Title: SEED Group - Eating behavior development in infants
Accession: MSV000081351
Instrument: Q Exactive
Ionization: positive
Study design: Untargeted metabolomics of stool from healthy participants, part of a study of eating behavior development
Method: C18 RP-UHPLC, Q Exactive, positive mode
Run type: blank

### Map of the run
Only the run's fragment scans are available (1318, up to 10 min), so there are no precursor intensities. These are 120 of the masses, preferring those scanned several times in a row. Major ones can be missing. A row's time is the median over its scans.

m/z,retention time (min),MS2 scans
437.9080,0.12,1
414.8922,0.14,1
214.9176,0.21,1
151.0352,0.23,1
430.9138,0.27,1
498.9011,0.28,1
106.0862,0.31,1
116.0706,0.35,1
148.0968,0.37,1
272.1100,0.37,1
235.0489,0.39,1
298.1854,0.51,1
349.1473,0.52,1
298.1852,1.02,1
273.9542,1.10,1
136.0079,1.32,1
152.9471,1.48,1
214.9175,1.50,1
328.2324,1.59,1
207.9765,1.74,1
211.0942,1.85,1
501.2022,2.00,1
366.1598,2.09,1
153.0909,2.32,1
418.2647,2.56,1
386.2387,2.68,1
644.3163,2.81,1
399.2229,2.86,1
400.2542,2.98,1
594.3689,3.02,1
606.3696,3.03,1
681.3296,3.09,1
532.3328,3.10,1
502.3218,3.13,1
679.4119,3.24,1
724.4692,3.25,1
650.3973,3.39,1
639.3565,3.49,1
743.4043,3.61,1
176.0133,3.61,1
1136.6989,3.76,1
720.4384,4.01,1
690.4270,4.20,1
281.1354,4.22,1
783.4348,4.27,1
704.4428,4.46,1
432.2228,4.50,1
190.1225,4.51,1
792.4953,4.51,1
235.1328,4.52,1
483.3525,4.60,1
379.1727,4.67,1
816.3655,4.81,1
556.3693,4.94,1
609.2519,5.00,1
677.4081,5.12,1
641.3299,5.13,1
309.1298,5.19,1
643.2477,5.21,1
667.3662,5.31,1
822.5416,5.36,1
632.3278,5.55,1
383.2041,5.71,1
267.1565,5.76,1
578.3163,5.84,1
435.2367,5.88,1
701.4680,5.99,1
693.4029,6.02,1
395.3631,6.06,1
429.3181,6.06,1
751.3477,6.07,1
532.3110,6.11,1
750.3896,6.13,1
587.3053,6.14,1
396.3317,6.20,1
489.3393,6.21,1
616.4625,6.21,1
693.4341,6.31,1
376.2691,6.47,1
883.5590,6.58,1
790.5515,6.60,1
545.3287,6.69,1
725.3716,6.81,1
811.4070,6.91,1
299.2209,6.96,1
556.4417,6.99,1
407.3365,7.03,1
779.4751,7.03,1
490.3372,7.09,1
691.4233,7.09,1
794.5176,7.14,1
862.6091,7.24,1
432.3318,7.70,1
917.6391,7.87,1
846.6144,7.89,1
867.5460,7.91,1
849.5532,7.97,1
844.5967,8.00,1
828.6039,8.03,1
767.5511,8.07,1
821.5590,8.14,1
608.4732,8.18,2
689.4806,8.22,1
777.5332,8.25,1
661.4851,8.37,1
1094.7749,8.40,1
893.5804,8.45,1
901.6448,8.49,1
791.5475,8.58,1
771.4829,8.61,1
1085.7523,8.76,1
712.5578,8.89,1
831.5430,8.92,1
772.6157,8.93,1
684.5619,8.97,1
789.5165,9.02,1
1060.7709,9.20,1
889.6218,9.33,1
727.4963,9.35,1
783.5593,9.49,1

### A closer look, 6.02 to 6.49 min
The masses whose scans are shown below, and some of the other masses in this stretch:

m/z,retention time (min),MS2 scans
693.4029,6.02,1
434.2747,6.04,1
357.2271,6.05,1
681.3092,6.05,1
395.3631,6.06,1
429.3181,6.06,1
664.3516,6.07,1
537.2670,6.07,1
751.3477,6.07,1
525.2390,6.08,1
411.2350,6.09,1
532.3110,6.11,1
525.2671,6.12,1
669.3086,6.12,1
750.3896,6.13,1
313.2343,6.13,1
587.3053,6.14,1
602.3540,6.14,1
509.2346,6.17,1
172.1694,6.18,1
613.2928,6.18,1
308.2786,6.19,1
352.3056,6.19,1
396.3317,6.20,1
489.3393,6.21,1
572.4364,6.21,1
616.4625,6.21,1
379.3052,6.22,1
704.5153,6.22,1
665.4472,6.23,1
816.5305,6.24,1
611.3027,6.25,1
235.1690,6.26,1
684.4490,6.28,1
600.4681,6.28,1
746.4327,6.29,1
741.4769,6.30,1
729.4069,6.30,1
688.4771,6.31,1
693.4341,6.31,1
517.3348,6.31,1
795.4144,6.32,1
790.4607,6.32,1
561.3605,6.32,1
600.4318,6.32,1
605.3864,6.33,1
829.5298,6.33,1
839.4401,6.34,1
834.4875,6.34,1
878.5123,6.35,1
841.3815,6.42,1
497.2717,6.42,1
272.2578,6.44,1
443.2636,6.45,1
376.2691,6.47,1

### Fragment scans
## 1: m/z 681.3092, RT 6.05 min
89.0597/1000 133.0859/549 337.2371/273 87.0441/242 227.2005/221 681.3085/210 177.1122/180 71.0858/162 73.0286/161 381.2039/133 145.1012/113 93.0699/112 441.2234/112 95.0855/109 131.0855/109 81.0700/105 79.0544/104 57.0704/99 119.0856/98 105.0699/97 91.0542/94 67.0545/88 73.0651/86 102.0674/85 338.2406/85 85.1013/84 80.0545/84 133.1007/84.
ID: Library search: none. Formula candidates: C32H50NaO14+ 0.39. By mass alone: 145.1012 C11H13+, 131.0855 C10H11+, 119.0856 C9H11+, 105.0699 C8H9+, 95.0855 C7H11+, 93.0699 C7H9+, 91.0542 C7H7+, 89.0597 C4H9O2+, 87.0441 C4H7O2+, 85.1013 C6H13+, 81.0700 C6H9+, 79.0544 C6H7+, 73.0651 C4H9O+, 73.0286 C3H5O2+, 71.0858 C5H11+, 67.0545 C5H7+, 57.0704 C4H9+. Often a marker: 89.0597 (polyethylene glycol unit); isomers are possible.

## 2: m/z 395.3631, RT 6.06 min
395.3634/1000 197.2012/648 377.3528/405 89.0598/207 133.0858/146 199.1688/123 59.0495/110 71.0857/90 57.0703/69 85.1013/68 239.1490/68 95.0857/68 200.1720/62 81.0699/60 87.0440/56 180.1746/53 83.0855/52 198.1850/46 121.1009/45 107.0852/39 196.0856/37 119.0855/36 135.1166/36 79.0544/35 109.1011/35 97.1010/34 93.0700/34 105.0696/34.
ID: Tentative composition C24H47N2O2+. Estimated probability 0.83.
Annotated peaks:
  395.3634 = C24H47N2O2+ precursor
  377.3528 = C24H45N2O+ (H2O lost)
  199.1688 = C12H23O2+
  198.1850 = C12H24NO+
  197.2012 = C12H25N2+
  180.1746 = C12H22N+
  135.1166 = C10H15+
  121.1009 = C9H13+
  119.0855 = C9H11+
  109.1011 = C8H13+
  107.0852 = C8H11+
  105.0696 = C8H9+
  97.1010 = C7H13+
  95.0857 = C7H11+
  93.0700 = C7H9+
  87.0440 = C4H7O2+
  85.1013 = C6H13+
  83.0855 = C6H11+
  81.0699 = C6H9+
  79.0544 = C6H7+
  71.0857 = C5H11+
  59.0495 = C3H7O+
  57.0703 = C4H9+

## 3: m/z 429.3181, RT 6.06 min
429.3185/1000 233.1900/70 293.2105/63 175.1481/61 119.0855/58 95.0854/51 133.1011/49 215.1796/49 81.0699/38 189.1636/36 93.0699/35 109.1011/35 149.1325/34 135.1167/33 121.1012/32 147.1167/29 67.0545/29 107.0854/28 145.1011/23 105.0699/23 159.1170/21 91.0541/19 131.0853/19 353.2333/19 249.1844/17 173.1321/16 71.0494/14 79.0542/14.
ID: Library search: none. Formula: undetermined. By mass alone: 173.1321 C13H17+, 159.1170 C12H15+, 149.1325 C11H17+, 147.1167 C11H15+, 145.1011 C11H13+, 135.1167 C10H15+, 131.0853 C10H11+, 121.1012 C9H13+, 119.0855 C9H11+, 109.1011 C8H13+, 107.0854 C8H11+, 105.0699 C8H9+, 95.0854 C7H11+, 93.0699 C7H9+, 91.0541 C7H7+, 81.0699 C6H9+, 79.0542 C6H7+, 71.0494 C4H7O+, 67.0545 C5H7+. Often a marker: 91.0541 (benzyl or tropylium); isomers are possible.

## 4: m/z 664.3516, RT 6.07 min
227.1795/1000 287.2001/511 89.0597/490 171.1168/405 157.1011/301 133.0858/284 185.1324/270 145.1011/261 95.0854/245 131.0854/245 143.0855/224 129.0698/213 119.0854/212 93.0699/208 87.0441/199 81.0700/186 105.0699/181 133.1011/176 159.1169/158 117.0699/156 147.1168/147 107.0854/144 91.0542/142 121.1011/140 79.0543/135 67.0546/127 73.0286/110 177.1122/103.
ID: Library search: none. Formula candidates: C31H54NO14+ 0.31. By mass alone: 171.1168 C13H15+, 159.1169 C12H15+, 157.1011 C12H13+, 147.1168 C11H15+, 145.1011 C11H13+, 143.0855 C11H11+, 131.0854 C10H11+, 129.0698 C10H9+, 121.1011 C9H13+, 119.0854 C9H11+, 117.0699 C9H9+, 107.0854 C8H11+, 105.0699 C8H9+, 95.0854 C7H11+, 93.0699 C7H9+, 91.0542 C7H7+, 89.0597 C4H9O2+, 87.0441 C4H7O2+, 81.0700 C6H9+, 79.0543 C6H7+, 73.0286 C3H5O2+, 67.0546 C5H7+. Often a marker: 89.0597 (polyethylene glycol unit); isomers are possible.

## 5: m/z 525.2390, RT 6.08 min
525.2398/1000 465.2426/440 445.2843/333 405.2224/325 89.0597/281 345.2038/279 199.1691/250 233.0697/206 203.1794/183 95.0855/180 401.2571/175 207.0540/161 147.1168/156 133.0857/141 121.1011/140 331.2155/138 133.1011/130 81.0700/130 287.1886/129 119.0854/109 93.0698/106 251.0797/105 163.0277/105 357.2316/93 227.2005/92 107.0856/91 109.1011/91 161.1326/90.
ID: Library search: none. Formula: undetermined. By mass alone: 161.1326 C12H17+, 147.1168 C11H15+, 121.1011 C9H13+, 119.0854 C9H11+, 109.1011 C8H13+, 107.0856 C8H11+, 95.0855 C7H11+, 93.0698 C7H9+, 89.0597 C4H9O2+, 81.0700 C6H9+. Often a marker: 89.0597 (polyethylene glycol unit); isomers are possible.

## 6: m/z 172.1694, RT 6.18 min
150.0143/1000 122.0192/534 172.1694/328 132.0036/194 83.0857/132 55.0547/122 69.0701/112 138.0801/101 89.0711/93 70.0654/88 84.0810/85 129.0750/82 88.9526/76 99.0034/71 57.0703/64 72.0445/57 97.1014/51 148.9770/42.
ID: Composition C10H22NO+; not identified further. Much of the strong signal is not assigned to this ion.

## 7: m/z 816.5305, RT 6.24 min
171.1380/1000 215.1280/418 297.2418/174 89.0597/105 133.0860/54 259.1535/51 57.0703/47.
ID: Likely formula C39H74O16 ([M+NH4]+, ion C39H78NO16+). Estimated probability 0.93.
Annotated peaks:
  297.2418 = C18H33O3+
  259.1535 = C13H23O5+
  215.1280 = C11H19O4+
  171.1380 = C10H19O2+
  89.0597 = C4H9O2+
  57.0703 = C4H9+

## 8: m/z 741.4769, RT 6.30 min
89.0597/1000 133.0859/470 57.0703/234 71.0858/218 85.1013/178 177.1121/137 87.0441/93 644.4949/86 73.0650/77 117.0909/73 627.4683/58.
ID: Tentative composition C32H73N2O14S+. Another ion of the same compound would help confirm this. Estimated probability 0.51.
Annotated peaks:
  117.0909 = C6H13O2+
  89.0597 = C4H9O2+
  87.0441 = C4H7O2+
  85.1013 = C6H13+
  73.0650 = C4H9O+
  71.0858 = C5H11+
  57.0703 = C4H9+

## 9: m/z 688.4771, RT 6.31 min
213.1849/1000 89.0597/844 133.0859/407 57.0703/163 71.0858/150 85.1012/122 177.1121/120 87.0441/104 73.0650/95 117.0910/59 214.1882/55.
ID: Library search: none. Formula candidates: C40H66NO8+ 0.38. By mass alone: 117.0910 C6H13O2+, 89.0597 C4H9O2+, 87.0441 C4H7O2+, 85.1012 C6H13+, 73.0650 C4H9O+, 71.0858 C5H11+, 57.0703 C4H9+. Often a marker: 89.0597 (polyethylene glycol unit); isomers are possible.

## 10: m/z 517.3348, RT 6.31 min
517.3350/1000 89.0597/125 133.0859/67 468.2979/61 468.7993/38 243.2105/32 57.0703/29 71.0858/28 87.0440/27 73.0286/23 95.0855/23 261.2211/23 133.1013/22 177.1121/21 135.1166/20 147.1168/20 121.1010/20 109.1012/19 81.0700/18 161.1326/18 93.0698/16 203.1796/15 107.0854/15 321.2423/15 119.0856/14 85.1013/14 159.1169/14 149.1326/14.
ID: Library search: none. Formula: undetermined. By mass alone: 161.1326 C12H17+, 159.1169 C12H15+, 149.1326 C11H17+, 147.1168 C11H15+, 135.1166 C10H15+, 121.1010 C9H13+, 119.0856 C9H11+, 109.1012 C8H13+, 107.0854 C8H11+, 95.0855 C7H11+, 93.0698 C7H9+, 89.0597 C4H9O2+, 87.0440 C4H7O2+, 85.1013 C6H13+, 81.0700 C6H9+, 73.0286 C3H5O2+, 71.0858 C5H11+, 57.0703 C4H9+. Often a marker: 89.0597 (polyethylene glycol unit); isomers are possible.

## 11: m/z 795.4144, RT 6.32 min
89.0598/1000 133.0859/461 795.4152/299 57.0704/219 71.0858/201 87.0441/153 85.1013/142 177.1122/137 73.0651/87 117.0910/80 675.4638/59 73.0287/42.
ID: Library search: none. Formula: undetermined. By mass alone: 117.0910 C6H13O2+, 89.0598 C4H9O2+, 87.0441 C4H7O2+, 85.1013 C6H13+, 73.0651 C4H9O+, 71.0858 C5H11+, 57.0704 C4H9+. Often a marker: 89.0598 (polyethylene glycol unit); isomers are possible.

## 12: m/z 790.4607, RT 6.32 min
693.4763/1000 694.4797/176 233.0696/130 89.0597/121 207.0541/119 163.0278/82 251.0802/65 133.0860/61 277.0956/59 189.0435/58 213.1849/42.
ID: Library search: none. Formula: undetermined. By mass alone: 89.0597 C4H9O2+.

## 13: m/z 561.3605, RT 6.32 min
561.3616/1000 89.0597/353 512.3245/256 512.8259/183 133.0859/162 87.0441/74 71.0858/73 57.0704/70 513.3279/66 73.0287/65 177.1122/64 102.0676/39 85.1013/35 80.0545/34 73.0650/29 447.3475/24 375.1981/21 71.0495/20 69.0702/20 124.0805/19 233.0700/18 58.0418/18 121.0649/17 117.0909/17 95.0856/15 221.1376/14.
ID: Likely formula C27H54O10 ([M+Na]+, ion C27H54NaO10+). Another ion of the same compound would help confirm this. Estimated probability 0.86.
Annotated peaks:
  561.3616 = C27H54NaO10+ precursor
  375.1981 = C16H32NaO8+
  221.1376 = C10H21O5+
  121.0649 = C8H9O+
  117.0909 = C6H13O2+
  95.0856 = C7H11+
  89.0597 = C4H9O2+
  87.0441 = C4H7O2+
  85.1013 = C6H13+
  73.0650 = C4H9O+
  73.0287 = C3H5O2+
  71.0858 = C5H11+
  71.0495 = C4H7O+
  69.0702 = C5H9+
  57.0704 = C4H9+

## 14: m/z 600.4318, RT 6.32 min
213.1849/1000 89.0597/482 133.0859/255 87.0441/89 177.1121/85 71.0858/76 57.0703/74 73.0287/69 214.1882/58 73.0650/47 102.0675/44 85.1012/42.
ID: Likely formula C29H58O11 ([M+NH4]+, ion C29H62NO11+). Estimated probability 0.88. Class: Fatty Acyls.
Chance of each structure for C29H58O11 [M+NH4]+:
  0.19 CCCCCCCCCCC(=O)OCCOCCOCCOCCOCCOCCOCCOCCOCCO (in silico)
  0.81 other
Annotated peaks:
  213.1849 = C13H25O2+
  89.0597 = C4H9O2+
  87.0441 = C4H7O2+
  85.1012 = C6H13+
  73.0650 = C4H9O+
  73.0287 = C3H5O2+
  71.0858 = C5H11+
  57.0703 = C4H9+

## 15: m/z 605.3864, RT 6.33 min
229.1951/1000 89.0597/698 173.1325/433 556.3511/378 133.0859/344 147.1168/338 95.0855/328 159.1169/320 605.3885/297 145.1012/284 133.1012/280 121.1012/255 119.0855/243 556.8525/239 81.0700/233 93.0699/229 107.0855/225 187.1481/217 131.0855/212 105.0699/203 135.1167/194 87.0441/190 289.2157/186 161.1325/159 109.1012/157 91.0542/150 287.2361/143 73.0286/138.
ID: Elutes with scan 14, and the two masses fit one molecule, C29H58O11, as [M+NH4]+ there and [M+Na]+ here. So this ion is probably C29H58NaO11+.
Annotated peaks:
  605.3885 = C29H58NaO11+ precursor
  289.2157 = C19H29O2+
  287.2361 = C20H31O+
  229.1951 = C17H25+
  187.1481 = C14H19+
  173.1325 = C13H17+
  161.1325 = C12H17+
  159.1169 = C12H15+
  147.1168 = C11H15+
  145.1012 = C11H13+
  135.1167 = C10H15+
  131.0855 = C10H11+
  121.1012 = C9H13+
  119.0855 = C9H11+
  109.1012 = C8H13+
  107.0855 = C8H11+
  105.0699 = C8H9+
  95.0855 = C7H11+
  93.0699 = C7H9+
  91.0542 = C7H7+
  89.0597 = C4H9O2+
  87.0441 = C4H7O2+
  81.0700 = C6H9+
  73.0286 = C3H5O2+

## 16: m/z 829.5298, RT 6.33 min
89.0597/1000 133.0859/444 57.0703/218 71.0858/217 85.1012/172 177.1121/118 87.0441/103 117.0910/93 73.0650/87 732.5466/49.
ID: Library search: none. Formula: undetermined. By mass alone: 117.0910 C6H13O2+, 89.0597 C4H9O2+, 87.0441 C4H7O2+, 85.1012 C6H13+, 73.0650 C4H9O+, 71.0858 C5H11+, 57.0703 C4H9+. Often a marker: 89.0597 (polyethylene glycol unit); isomers are possible.

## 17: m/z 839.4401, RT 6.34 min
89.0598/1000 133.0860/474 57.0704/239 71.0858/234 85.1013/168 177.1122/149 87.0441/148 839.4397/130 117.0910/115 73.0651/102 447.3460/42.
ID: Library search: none. Formula: undetermined. By mass alone: 117.0910 C6H13O2+, 89.0598 C4H9O2+, 87.0441 C4H7O2+, 85.1013 C6H13+, 73.0651 C4H9O+, 71.0858 C5H11+, 57.0704 C4H9+. Often a marker: 89.0598 (polyethylene glycol unit); isomers are possible.

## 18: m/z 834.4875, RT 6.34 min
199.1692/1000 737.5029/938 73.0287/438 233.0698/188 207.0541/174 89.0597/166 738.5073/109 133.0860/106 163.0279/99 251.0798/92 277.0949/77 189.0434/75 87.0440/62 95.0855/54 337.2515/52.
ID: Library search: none. Formula: undetermined. By mass alone: 95.0855 C7H11+, 89.0597 C4H9O2+, 87.0440 C4H7O2+, 73.0287 C3H5O2+. Often a marker: 89.0597 (polyethylene glycol unit); isomers are possible.

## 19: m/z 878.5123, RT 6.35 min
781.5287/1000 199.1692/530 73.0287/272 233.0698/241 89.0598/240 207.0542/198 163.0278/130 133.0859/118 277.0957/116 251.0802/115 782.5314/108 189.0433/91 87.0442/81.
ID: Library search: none. Formula: undetermined. By mass alone: 89.0598 C4H9O2+, 87.0442 C4H7O2+, 73.0287 C3H5O2+. Often a marker: 89.0598 (polyethylene glycol unit); isomers are possible.

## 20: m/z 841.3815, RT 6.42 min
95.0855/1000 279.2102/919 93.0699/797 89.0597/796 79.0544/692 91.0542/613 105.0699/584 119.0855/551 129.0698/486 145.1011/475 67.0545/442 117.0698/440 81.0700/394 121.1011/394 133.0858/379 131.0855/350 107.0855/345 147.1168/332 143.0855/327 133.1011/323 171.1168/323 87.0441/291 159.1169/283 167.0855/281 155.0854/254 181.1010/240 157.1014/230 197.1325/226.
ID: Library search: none. Formula: undetermined. By mass alone: 171.1168 C13H15+, 159.1169 C12H15+, 157.1014 C12H13+, 155.0854 C12H11+, 147.1168 C11H15+, 145.1011 C11H13+, 143.0855 C11H11+, 131.0855 C10H11+, 129.0698 C10H9+, 121.1011 C9H13+, 119.0855 C9H11+, 117.0698 C9H9+, 107.0855 C8H11+, 105.0699 C8H9+, 95.0855 C7H11+, 93.0699 C7H9+, 91.0542 C7H7+, 89.0597 C4H9O2+, 87.0441 C4H7O2+, 81.0700 C6H9+, 79.0544 C6H7+, 67.0545 C5H7+. Often a marker: 91.0542 (benzyl or tropylium), 89.0597 (polyethylene glycol unit); isomers are possible.

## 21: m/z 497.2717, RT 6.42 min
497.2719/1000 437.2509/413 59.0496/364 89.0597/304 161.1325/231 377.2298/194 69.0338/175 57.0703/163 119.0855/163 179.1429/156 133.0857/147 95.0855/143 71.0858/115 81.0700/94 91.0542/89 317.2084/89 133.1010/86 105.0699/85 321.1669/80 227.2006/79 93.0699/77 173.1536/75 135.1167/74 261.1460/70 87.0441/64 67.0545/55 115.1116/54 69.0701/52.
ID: Likely formula C24H42O9 ([M+Na]+, ion C24H42NaO9+). Estimated probability 0.79.
Annotated peaks:
  497.2719 = C24H42NaO9+ precursor
  437.2509 = C22H38NaO7+ (C2H4O2 lost)
  377.2298 = C20H34NaO5+
  321.1669 = C16H26NaO5+
  317.2084 = C18H30NaO3+
  261.1460 = C14H22NaO3+
  227.2006 = C14H27O2+
  179.1429 = C12H19O+
  173.1536 = C10H21O2+
  161.1325 = C12H17+
  135.1167 = C10H15+
  119.0855 = C9H11+
  115.1116 = C7H15O+
  105.0699 = C8H9+
  95.0855 = C7H11+
  93.0699 = C7H9+
  91.0542 = C7H7+
  89.0597 = C4H9O2+
  87.0441 = C4H7O2+
  81.0700 = C6H9+
  71.0858 = C5H11+
  69.0701 = C5H9+
  69.0338 = C4H5O+
  67.0545 = C5H7+
  59.0496 = C3H7O+
  57.0703 = C4H9+

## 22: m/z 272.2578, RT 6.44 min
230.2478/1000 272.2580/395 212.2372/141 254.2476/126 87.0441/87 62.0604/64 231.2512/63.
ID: Tentatively N-dodecyl-N-(2-hydroxyethyl)acetamide, CCCCCCCCCCCCN(CCO)C(C)=O or a related isomer (C16H33NO2, [M+H]+). Estimated probability 0.69. Class: Carboxylic acids and derivatives.
Annotated peaks:
  272.2580 = C16H34NO2+ precursor
  254.2476 = C16H32NO+ (H2O lost)
  230.2478 = C14H32NO+ (C2H2O lost)
  212.2372 = C14H30N+ (C2H4O2 lost)
  87.0441 = C4H7O2+
  62.0604 = C2H8NO+

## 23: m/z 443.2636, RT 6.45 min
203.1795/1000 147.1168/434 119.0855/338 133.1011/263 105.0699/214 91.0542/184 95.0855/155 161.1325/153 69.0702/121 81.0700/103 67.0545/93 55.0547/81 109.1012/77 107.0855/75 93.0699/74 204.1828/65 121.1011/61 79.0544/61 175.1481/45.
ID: Likely formula C23H38O8 ([M+H]+, ion C23H39O8+). Estimated probability 0.78.
Chance of each structure for C23H38O8 [M+H]+:
  0.20 Cochliobolin E, CC(=O)OCC1C2C(COC3OC(CO)C(O)C(O)C3O)=C(C)C1(C)CCC2C(C)C
  0.80 other
Annotated peaks:
  203.1795 = C15H23+
  175.1481 = C13H19+
  161.1325 = C12H17+
  147.1168 = C11H15+
  121.1011 = C9H13+
  119.0855 = C9H11+
  109.1012 = C8H13+
  107.0855 = C8H11+
  105.0699 = C8H9+
  95.0855 = C7H11+
  93.0699 = C7H9+
  91.0542 = C7H7+
  81.0700 = C6H9+
  79.0544 = C6H7+
  69.0702 = C5H9+
  67.0545 = C5H7+
  55.0547 = C4H7+

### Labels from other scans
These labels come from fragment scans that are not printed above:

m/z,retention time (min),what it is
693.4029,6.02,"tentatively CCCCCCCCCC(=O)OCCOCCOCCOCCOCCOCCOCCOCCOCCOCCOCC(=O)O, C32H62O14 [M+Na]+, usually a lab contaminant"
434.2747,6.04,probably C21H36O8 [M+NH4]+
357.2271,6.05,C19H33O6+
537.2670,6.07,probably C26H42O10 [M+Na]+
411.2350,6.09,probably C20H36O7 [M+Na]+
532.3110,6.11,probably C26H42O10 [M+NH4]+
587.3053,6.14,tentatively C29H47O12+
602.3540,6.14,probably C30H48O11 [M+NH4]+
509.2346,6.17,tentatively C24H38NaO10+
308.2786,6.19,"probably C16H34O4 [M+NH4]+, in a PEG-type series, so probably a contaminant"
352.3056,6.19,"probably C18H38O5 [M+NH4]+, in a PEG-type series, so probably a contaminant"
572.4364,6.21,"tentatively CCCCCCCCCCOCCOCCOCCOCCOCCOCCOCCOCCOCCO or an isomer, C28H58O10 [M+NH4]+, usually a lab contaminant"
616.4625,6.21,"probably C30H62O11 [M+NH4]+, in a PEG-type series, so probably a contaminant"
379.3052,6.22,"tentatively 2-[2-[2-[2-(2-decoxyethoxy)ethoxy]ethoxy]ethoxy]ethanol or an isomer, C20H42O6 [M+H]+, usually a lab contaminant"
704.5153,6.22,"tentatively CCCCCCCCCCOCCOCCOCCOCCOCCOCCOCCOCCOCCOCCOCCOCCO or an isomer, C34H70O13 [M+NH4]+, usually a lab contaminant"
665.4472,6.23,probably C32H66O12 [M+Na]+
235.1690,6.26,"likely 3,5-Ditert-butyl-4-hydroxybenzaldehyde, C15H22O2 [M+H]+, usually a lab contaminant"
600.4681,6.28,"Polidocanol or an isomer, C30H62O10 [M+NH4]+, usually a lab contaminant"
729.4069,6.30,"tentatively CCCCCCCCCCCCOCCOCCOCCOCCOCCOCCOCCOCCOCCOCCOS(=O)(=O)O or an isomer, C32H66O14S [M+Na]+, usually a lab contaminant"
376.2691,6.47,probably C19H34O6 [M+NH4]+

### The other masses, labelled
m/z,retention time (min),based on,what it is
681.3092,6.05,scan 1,no label
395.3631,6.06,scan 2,tentatively C24H47N2O2+
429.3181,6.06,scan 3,no label
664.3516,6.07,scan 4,no label
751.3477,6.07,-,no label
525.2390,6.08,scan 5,no label
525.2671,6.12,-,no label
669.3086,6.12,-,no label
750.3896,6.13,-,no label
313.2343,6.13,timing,"probably [M+Na]+ of the molecule that gives 308.2786 (C16H34O4), in a PEG-type series, so probably a contaminant"
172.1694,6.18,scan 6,probably C10H22NO+ (the spectrum may be mixed)
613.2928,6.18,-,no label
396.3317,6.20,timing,"probably [M+NH4]+ of the molecule that gives 379.3052 (C20H42O6), usually a lab contaminant"
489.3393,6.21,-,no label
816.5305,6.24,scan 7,probably C39H74O16 [M+NH4]+
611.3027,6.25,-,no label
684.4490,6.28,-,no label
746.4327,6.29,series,"probably an ethoxylated polymer, one of a series 44.026 Da apart in neutral mass"
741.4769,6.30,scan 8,tentatively C32H73N2O14S+
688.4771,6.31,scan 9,no label
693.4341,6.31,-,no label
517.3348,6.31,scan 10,no label
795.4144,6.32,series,"probably an ethoxylated polymer, one of a series 44.026 Da apart in neutral mass"
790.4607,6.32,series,"probably an ethoxylated polymer, one of a series 44.026 Da apart in neutral mass"
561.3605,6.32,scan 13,probably C27H54O10 [M+Na]+
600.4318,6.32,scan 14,probably C29H58O11 [M+NH4]+
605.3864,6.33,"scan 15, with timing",probably [M+Na]+ of the molecule that gives 600.4318 (C29H58O11)
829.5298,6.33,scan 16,no label
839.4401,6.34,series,"probably an ethoxylated polymer, one of a series 44.026 Da apart in neutral mass"
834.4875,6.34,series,"probably an ethoxylated polymer, one of a series 44.026 Da apart in neutral mass"
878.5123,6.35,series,"probably an ethoxylated polymer, one of a series 44.026 Da apart in neutral mass"
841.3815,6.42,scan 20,no label
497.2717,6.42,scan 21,probably C24H42O9 [M+Na]+
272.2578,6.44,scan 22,"tentatively N-dodecyl-N-(2-hydroxyethyl)acetamide or an isomer, C16H33NO2 [M+H]+, usually a lab contaminant"
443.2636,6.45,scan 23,probably C23H38O8 [M+H]+

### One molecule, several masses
- At 6.19 min, 2 masses probably come from one molecule, C16H34O4, in a PEG-type series, so probably a contaminant: 308.2786 [M+NH4]+ and 313.2343 [M+Na]+.
- At 6.22 min, 2 masses probably come from one molecule, tentatively 2-[2-[2-[2-(2-decoxyethoxy)ethoxy]ethoxy]ethoxy]ethanol or an isomer (C20H42O6), usually a lab contaminant: 379.3052 [M+H]+ and 396.3317 [M+NH4]+.
- At 6.32 min, 2 masses probably come from one molecule, C29H58O11: 600.4318 [M+NH4]+ and 605.3864 [M+Na]+.